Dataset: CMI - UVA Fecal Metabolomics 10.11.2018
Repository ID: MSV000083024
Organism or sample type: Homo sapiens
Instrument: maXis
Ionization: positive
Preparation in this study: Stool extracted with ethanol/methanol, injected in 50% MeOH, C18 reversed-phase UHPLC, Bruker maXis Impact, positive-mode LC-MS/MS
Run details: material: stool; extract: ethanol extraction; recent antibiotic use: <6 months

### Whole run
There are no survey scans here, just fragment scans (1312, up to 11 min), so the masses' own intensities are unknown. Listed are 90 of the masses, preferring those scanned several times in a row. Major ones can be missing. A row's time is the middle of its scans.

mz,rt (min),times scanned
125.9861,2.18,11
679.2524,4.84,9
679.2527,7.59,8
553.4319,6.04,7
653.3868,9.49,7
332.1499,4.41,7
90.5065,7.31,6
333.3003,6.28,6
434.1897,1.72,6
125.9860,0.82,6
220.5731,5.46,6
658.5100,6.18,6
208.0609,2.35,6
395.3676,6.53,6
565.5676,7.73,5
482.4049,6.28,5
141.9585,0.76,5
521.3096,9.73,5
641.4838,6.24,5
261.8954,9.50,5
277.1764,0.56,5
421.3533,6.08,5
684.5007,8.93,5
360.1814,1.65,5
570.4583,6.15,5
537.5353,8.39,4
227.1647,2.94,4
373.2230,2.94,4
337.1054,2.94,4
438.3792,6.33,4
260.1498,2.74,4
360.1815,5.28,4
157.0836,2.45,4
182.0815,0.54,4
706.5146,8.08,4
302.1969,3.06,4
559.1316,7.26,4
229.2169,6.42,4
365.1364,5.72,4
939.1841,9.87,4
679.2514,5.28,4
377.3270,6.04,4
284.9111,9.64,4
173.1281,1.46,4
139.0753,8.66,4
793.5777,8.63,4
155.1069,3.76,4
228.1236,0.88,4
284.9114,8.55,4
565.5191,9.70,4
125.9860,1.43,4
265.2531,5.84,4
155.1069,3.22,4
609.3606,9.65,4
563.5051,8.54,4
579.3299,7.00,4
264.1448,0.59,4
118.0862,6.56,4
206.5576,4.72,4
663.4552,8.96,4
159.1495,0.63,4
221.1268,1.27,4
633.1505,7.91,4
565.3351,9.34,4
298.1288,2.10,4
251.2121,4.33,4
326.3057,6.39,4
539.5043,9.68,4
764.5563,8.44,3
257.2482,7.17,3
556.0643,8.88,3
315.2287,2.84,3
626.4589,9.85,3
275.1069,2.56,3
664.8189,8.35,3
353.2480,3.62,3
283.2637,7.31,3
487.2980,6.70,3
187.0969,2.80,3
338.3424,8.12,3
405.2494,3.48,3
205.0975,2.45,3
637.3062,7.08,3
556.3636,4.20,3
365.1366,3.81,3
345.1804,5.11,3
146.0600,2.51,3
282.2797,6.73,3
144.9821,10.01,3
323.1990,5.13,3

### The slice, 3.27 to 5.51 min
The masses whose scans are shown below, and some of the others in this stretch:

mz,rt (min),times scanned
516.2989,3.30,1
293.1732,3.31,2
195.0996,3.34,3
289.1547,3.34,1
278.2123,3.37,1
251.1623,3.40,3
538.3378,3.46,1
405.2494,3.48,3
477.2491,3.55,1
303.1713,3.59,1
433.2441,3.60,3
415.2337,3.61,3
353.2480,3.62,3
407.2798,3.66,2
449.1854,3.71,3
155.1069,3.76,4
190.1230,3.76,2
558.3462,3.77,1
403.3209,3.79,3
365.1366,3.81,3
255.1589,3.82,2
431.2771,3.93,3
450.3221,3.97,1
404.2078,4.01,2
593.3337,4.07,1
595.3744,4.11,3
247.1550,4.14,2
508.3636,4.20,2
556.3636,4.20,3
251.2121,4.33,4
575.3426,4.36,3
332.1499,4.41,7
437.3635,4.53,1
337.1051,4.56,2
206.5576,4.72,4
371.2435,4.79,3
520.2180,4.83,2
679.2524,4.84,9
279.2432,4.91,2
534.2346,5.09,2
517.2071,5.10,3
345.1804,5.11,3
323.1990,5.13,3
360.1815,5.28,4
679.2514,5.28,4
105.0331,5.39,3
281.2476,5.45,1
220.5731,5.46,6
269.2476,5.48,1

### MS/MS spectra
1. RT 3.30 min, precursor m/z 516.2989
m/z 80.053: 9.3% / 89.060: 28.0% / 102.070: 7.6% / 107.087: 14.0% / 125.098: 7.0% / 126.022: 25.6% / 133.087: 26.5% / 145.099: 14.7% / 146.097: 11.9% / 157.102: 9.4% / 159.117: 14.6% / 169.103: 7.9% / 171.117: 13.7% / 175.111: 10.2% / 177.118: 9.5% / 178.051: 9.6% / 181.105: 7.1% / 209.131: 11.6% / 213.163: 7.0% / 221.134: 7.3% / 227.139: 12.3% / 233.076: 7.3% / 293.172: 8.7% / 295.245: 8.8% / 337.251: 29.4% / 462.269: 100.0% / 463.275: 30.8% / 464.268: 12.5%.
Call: Ion C26H46NO7S+, likely [M+H]+ of C26H45NO7S; structure open. (p = 0.93). Likely class: Steroids and steroid derivatives.
Ranked candidates for C26H45NO7S [M+H]+: CC(CCC(=O)NCCS(=O)(=O)O)C1CCC2C3(O)CCC4CC(O)CCC4(C)C3CC(O)C12C: 0.08; Taurocholic acid, CC(CCC(=O)NCCS(=O)(=O)O)C1CCC2C3C(O)CC4CC(O)CCC4(C)C3CC(O)C12C: 0.06; not listed: 0.86
Peaks: m/z 464.268 C22H42NO7S+ (loss of C4H4); m/z 462.269 C26H40NO4S+ (loss of 3 H2O); m/z 295.245 C19H35S+; m/z 213.163 C16H21+; m/z 181.105 C11H17S+; m/z 178.051 C9H8NO3+; m/z 175.111 C12H15O+; m/z 171.117 C13H15+; m/z 159.117 C12H15+; m/z 157.102 C12H13+; m/z 146.097 C10H12N+; m/z 126.022 C2H8NO3S+

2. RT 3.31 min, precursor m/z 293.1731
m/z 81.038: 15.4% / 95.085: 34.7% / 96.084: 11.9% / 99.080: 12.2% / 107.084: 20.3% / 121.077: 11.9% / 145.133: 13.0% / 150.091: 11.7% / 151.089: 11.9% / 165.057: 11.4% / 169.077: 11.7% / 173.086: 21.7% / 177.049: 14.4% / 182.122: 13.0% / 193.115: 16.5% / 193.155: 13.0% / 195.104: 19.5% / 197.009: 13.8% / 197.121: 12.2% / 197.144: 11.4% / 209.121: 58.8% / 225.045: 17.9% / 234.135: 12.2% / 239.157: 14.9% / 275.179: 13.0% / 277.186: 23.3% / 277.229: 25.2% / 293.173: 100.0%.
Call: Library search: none. Formula: undetermined. By mass alone: 99.080 C6H11O+, 95.085 C7H11+.

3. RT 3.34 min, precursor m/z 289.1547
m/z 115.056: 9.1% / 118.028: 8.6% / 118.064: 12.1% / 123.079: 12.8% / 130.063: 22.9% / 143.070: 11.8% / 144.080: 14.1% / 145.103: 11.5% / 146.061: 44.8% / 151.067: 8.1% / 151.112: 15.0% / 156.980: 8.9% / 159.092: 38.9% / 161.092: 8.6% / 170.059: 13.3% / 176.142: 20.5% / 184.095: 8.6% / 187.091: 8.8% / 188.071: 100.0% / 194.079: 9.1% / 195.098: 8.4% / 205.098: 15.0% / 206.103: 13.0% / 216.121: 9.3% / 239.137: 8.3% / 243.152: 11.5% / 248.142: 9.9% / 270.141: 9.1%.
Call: Likely Trp-C5:0, CCCCC(=O)NC(Cc1c[nH]c2ccccc12)C(=O)O or a close isomer (C16H20N2O3, [M+H]+). (p = 0.75). Likely class: Carboxylic acids and derivatives.
Ranked candidates for C16H20N2O3 [M+H]+: Trp-C5:0, CCCCC(=O)NC(Cc1c[nH]c2ccccc12)C(=O)O: 0.43; N-(2-methylbutanoyl)-tryptophan, CCC(C)C(=O)NC(Cc1c[nH]c2ccccc12)C(=O)O: 0.07; 3-(1H-indol-3-yl)-2-(3-methylbutanoylamino)propanoic acid, CC(C)CC(=O)NC(Cc1c[nH]c2ccccc12)C(=O)O (in silico): 0.06; not listed: 0.44
Peaks: m/z 205.098 C11H13N2O2+ (loss of C5H8O); m/z 188.071 C11H10NO2+; m/z 170.059 C11H8NO+; m/z 161.092 C6H13N2O3+; m/z 159.092 C10H11N2+; m/z 151.112 C10H15O+; m/z 144.080 C10H10N+; m/z 143.070 C7H11O3+; m/z 118.028 C7H4NO+

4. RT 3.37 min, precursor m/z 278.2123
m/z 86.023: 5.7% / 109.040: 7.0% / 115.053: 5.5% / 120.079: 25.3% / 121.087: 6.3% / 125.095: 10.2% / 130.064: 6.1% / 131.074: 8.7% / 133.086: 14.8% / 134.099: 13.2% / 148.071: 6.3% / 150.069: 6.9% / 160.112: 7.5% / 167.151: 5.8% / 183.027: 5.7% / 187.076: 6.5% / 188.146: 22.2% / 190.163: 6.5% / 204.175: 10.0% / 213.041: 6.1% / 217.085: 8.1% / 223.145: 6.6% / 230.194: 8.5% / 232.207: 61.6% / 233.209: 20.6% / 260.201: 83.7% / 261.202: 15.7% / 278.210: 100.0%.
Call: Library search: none. Formula: undetermined. Precursor loses H2O to 260.201, CH2O2 to 232.207. By mass alone: 160.112 C11H14N+.

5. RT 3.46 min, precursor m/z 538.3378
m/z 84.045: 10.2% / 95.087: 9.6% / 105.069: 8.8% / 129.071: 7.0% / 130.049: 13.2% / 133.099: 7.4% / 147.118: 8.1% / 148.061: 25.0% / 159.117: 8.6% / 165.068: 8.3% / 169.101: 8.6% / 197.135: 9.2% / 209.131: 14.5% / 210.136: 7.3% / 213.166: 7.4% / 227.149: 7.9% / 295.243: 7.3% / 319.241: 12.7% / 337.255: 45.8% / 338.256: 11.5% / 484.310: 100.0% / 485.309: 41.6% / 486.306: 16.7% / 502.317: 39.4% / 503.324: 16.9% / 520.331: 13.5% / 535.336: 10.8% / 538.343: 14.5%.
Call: Ion C29H48NO8+, likely [M+H]+ of C29H47NO8; structure open.

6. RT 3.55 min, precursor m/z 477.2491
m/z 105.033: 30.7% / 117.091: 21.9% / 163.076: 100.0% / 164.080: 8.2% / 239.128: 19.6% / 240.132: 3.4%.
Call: Composition C26H37O8+; not identified further. (p = 0.99). Likely class: Benzene and substituted derivatives.
Peaks: m/z 239.128 C13H19O4+; m/z 163.076 C10H11O2+; m/z 117.091 C6H13O2+; m/z 105.033 C7H5O+

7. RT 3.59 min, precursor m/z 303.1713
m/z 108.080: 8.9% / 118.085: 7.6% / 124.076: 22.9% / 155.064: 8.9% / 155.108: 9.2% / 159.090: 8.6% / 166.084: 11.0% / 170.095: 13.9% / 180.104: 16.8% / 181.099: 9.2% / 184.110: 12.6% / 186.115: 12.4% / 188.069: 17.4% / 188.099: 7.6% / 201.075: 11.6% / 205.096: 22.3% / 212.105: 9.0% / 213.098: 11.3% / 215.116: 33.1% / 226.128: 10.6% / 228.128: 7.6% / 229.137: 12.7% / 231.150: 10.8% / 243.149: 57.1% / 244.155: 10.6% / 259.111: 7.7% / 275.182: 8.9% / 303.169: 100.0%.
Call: Ion C17H23N2O3+, likely [M+H]+ of C17H22N2O3; structure open.

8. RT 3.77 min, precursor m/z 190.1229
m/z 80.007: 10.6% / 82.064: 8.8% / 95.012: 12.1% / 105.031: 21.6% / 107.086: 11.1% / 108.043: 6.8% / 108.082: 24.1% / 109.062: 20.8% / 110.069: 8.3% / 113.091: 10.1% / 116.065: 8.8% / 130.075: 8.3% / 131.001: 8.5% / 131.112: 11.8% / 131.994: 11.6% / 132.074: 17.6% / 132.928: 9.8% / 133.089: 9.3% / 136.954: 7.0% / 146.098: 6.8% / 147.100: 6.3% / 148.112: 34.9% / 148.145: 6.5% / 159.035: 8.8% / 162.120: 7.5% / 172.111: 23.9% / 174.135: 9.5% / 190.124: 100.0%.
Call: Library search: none. Formula: undetermined. Precursor loses H2O to 172.111, C2H2O to 148.112. By mass alone: 148.112 C10H14N+.

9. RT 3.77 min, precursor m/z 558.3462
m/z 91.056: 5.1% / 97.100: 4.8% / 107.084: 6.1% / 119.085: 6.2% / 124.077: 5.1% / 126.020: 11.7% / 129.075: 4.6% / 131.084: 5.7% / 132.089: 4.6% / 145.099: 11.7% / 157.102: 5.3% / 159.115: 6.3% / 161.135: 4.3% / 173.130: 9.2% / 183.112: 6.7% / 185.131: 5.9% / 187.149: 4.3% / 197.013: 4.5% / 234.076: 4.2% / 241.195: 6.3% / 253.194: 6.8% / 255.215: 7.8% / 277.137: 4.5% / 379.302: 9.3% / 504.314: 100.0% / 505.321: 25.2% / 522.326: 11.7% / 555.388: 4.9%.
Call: Ion C29H52NO7S+, likely [M+H]+ of C29H51NO7S; structure open. (p = 0.87). Likely class: Steroids and steroid derivatives. This scan alone may not settle the call.
Ranked candidates for C29H51NO7S [M+H]+: CC(CCCC(C)C1CCC2C3C(O)CC4CC(O)CCC4(C)C3CC(O)C12C)C(=O)NCCS(=O)(=O)O: 0.17; CC(CCCC(C)C1CCC2C3C(O)CC4CC(O)CC(O)C4(C)C3CCC12C)C(=O)NCCS(=O)(=O)O: 0.03; CC(CCCC(C)C1CCC2C3C(O)CC4CC(O)CC(O)C4(C)C3CCC12C)C(=O)OS(=O)(=O)CCN: 0.03; not listed: 0.77
Peaks: m/z 522.326 C29H48NO5S+ (loss of 2 H2O); m/z 505.321 C26H49O7S+ (loss of C3H3N); m/z 504.314 C29H46NO4S+ (loss of 3 H2O); m/z 379.302 C24H43OS+; m/z 255.215 C16H31S+; m/z 241.195 C18H25+; m/z 234.076 C12H12NO4+; m/z 187.149 C14H19+; m/z 161.135 C9H21S+; m/z 157.102 C12H13+; m/z 119.085 C9H11+

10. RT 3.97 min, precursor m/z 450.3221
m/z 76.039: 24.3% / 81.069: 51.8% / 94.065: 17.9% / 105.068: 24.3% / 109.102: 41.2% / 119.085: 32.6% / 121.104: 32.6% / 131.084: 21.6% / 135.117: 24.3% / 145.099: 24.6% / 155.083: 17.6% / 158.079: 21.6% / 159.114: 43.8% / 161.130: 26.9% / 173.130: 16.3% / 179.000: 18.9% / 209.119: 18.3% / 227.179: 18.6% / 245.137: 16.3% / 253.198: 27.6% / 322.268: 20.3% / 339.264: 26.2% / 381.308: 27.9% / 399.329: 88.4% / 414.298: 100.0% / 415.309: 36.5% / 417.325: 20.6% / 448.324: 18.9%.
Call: Composition C26H44NO5+; not identified further. Some main peaks are unassigned, so the spectrum may be mixed.

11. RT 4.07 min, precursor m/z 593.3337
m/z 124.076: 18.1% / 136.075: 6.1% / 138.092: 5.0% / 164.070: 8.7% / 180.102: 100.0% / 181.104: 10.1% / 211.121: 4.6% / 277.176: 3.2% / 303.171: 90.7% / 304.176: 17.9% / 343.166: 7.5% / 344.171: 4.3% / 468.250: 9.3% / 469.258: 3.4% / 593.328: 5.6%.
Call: Tentatively Urobilinogen, CCC1=C(C)C(Cc2[nH]c(Cc3[nH]c(CC4NC(=O)C(C)=C4CC)c(C)c3CCC(=O)O)c(CCC(=O)O)c2C)NC1=O (C33H44N4O6, [M+H]+). (p = 0.69). Likely class: Tetrapyrroles and derivatives.
Ranked candidates for C33H44N4O6 [M+H]+: Urobilinogen, CCC1=C(C)C(Cc2[nH]c(Cc3[nH]c(CC4NC(=O)C(C)=C4CC)c(C)c3CCC(=O)O)c(CCC(=O)O)c2C)NC1=O: 0.69; CCC1=C(C)C(Cc2[nH]c(Cc3[nH]c(CC4NC(=O)C(CC)=C4C)c(C)c3CCC(=O)O)c(CCC(=O)O)c2C)NC1=O: 0.06; not listed: 0.25
Peaks: m/z 593.328 C33H45N4O6+ precursor; m/z 468.250 C26H34N3O5+; m/z 343.166 C19H23N2O4+; m/z 303.171 C17H23N2O3+; m/z 180.102 C10H14NO2+; m/z 164.070 C9H10NO2+; m/z 138.092 C8H12NO+; m/z 136.075 C8H10NO+; m/z 124.076 C7H10NO+

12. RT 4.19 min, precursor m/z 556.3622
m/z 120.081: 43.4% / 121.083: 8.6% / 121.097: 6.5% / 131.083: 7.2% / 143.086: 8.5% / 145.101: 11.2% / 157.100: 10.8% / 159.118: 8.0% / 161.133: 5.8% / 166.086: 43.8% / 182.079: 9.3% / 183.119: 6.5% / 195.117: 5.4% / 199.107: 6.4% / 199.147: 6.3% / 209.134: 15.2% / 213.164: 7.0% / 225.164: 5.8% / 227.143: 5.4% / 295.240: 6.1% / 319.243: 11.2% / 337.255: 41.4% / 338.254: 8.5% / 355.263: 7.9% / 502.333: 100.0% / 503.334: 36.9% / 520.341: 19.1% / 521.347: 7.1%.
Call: Formula C33H49NO6, ion [M+H]+. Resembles Phe-CA (c1cccc(CC(NC(=O)CCC(C)C2CCC3C4C(O)CC5CC(O)CCC5(C)C4CC(O)C23C)C(=O)O)c1) but not peak for peak; possibly an isomer.
Peaks: m/z 520.341 C33H46NO4+ (loss of 2 H2O); m/z 502.333 C33H44NO3+ (loss of 3 H2O); m/z 355.263 C24H35O2+; m/z 338.254 C16H36NO6+; m/z 319.243 C24H31+; m/z 227.143 C16H19O+; m/z 225.164 C17H21+; m/z 213.164 C16H21+; m/z 199.147 C15H19+; m/z 166.086 C9H12NO2+; m/z 161.133 C12H17+; m/z 159.118 C12H15+; m/z 145.101 C11H13+; m/z 120.081 C8H10N+

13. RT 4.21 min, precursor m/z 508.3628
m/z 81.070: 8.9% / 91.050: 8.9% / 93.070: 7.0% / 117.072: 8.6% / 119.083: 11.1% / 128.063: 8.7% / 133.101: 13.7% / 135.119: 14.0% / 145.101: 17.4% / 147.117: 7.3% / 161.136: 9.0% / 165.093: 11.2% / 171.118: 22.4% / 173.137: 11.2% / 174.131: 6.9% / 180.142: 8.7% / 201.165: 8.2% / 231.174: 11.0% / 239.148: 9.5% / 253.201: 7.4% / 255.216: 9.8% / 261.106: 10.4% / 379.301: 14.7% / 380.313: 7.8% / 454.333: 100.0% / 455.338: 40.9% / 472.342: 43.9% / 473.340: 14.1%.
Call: Best ion formula, uncertain: C29H50NO6+. (p = 0.83). Likely class: Steroids and steroid derivatives.
Peaks: m/z 472.342 C29H46NO4+ (loss of 2 H2O); m/z 454.333 C29H44NO3+ (loss of 3 H2O); m/z 379.301 C27H39O+; m/z 231.174 C16H23O+; m/z 201.165 C15H21+; m/z 171.118 C13H15+; m/z 147.117 C11H15+; m/z 145.101 C11H13+; m/z 133.101 C10H13+; m/z 93.070 C7H9+; m/z 81.070 C6H9+

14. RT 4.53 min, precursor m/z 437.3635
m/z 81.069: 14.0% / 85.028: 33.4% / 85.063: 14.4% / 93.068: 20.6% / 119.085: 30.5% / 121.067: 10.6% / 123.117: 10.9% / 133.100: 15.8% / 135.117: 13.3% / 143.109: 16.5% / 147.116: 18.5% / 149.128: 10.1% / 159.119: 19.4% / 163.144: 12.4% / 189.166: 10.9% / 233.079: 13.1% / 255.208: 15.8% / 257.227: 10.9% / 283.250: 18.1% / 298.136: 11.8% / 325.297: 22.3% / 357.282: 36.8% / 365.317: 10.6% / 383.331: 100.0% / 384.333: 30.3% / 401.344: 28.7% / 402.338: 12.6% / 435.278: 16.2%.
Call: Composition C27H49O4+; not identified further.

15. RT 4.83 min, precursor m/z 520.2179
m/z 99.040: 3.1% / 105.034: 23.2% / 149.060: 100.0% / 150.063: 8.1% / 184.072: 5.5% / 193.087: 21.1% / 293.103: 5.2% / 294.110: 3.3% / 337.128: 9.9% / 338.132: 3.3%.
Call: Ion C26H34NO10+, likely [M+NH4]+ of C26H30O10; structure open. (p = 0.95). Likely class: Benzene and substituted derivatives.
Ranked candidates for C26H30O10 [M+NH4]+: O=C(CCC(=O)OCCOCCOC(=O)c1ccccc1)OCCOCCOC(=O)c1ccccc1 (in silico): 0.23; not listed: 0.77
Peaks: m/z 337.128 C17H21O7+; m/z 293.103 C15H17O6+; m/z 149.060 C9H9O2+; m/z 105.034 C7H5O+

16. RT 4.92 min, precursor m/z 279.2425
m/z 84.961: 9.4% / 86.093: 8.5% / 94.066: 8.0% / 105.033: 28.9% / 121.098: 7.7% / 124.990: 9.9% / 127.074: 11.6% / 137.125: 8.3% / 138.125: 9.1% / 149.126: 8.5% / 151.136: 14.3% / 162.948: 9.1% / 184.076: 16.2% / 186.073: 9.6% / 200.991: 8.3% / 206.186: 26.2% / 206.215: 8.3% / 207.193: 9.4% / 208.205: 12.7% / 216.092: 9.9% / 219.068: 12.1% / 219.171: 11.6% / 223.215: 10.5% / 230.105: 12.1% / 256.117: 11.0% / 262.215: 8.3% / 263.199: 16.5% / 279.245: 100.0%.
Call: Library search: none. Formula: undetermined. Precursor loses NH3 to 262.215.

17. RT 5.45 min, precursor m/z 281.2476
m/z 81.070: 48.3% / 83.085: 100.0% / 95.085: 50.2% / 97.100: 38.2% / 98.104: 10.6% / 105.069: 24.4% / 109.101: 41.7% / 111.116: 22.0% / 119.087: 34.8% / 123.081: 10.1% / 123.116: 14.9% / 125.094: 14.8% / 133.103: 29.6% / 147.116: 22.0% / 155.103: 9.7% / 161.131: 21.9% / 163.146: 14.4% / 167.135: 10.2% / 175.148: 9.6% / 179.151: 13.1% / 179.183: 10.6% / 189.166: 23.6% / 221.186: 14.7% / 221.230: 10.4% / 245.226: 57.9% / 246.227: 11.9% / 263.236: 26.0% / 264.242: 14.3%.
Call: Composition C18H33O2+; not identified further. (p = 1.00).
Peaks: m/z 263.236 C18H31O+ (loss of H2O); m/z 245.226 C18H29+ (loss of 2 H2O); m/z 147.116 C11H15+; m/z 123.081 C8H11O+; m/z 119.087 C9H11+; m/z 111.116 C8H15+; m/z 109.101 C8H13+; m/z 95.085 C7H11+; m/z 83.085 C6H11+; m/z 81.070 C6H9+

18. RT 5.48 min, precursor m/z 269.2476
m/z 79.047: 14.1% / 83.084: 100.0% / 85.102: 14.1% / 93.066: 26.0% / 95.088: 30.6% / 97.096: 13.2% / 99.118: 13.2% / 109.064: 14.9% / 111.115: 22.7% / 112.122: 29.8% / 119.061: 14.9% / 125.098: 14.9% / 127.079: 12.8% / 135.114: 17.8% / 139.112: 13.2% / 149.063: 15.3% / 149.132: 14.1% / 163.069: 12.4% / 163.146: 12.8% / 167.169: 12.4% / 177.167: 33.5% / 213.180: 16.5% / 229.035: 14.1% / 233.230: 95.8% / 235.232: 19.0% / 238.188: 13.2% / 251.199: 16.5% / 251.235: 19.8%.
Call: Best ion formula, uncertain: C17H33O2+. Some main peaks are unassigned, so the spectrum may be mixed.

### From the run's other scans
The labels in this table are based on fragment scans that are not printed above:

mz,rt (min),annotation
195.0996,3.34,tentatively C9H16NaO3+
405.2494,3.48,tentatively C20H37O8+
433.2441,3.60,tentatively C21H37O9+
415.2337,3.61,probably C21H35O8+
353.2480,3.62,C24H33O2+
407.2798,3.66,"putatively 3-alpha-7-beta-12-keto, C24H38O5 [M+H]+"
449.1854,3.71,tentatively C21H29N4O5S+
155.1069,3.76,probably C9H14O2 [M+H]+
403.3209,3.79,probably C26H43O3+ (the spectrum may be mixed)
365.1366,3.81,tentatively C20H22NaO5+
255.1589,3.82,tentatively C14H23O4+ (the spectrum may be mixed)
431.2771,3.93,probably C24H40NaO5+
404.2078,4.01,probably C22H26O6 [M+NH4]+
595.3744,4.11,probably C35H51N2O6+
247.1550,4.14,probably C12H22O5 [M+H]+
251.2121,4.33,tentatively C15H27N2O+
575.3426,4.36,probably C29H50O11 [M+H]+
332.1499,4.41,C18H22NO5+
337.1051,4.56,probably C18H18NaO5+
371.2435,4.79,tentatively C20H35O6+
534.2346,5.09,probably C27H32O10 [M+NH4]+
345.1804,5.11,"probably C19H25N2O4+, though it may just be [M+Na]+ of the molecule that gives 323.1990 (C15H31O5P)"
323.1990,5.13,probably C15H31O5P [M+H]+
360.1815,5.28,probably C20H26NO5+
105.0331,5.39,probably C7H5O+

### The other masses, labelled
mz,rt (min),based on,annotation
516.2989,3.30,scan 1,probably C26H45NO7S [M+H]+
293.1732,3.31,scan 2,unlabelled
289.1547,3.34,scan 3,"likely Trp-C5:0 or an isomer, C16H20N2O3 [M+H]+"
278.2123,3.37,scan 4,unlabelled
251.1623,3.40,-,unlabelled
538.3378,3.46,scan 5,probably C29H47NO8 [M+H]+
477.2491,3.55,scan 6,C26H37O8+
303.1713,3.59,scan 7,probably C17H22N2O3 [M+H]+
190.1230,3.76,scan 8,unlabelled
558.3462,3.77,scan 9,probably C29H51NO7S [M+H]+
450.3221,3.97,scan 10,probably C26H44NO5+ (the spectrum may be mixed)
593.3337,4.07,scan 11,"tentatively Urobilinogen, C33H44N4O6 [M+H]+"
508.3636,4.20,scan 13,tentatively C29H50NO6+
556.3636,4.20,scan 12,"tentatively Phe-CA or an isomer, C33H49NO6 [M+H]+"
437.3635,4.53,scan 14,probably C27H49O4+
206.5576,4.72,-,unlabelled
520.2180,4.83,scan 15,probably C26H30O10 [M+NH4]+
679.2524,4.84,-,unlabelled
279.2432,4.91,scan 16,unlabelled
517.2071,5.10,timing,probably [M+H]+ of the molecule that gives 534.2346 (C27H32O10)
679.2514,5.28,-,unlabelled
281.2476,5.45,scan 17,C18H33O2+
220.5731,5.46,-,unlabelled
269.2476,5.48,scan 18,tentatively C17H33O2+ (the spectrum may be mixed)

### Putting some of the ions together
- At 5.09 min, 2 masses probably come from one molecule, C27H32O10: 534.2346 [M+NH4]+ and 517.2071 [M+H]+.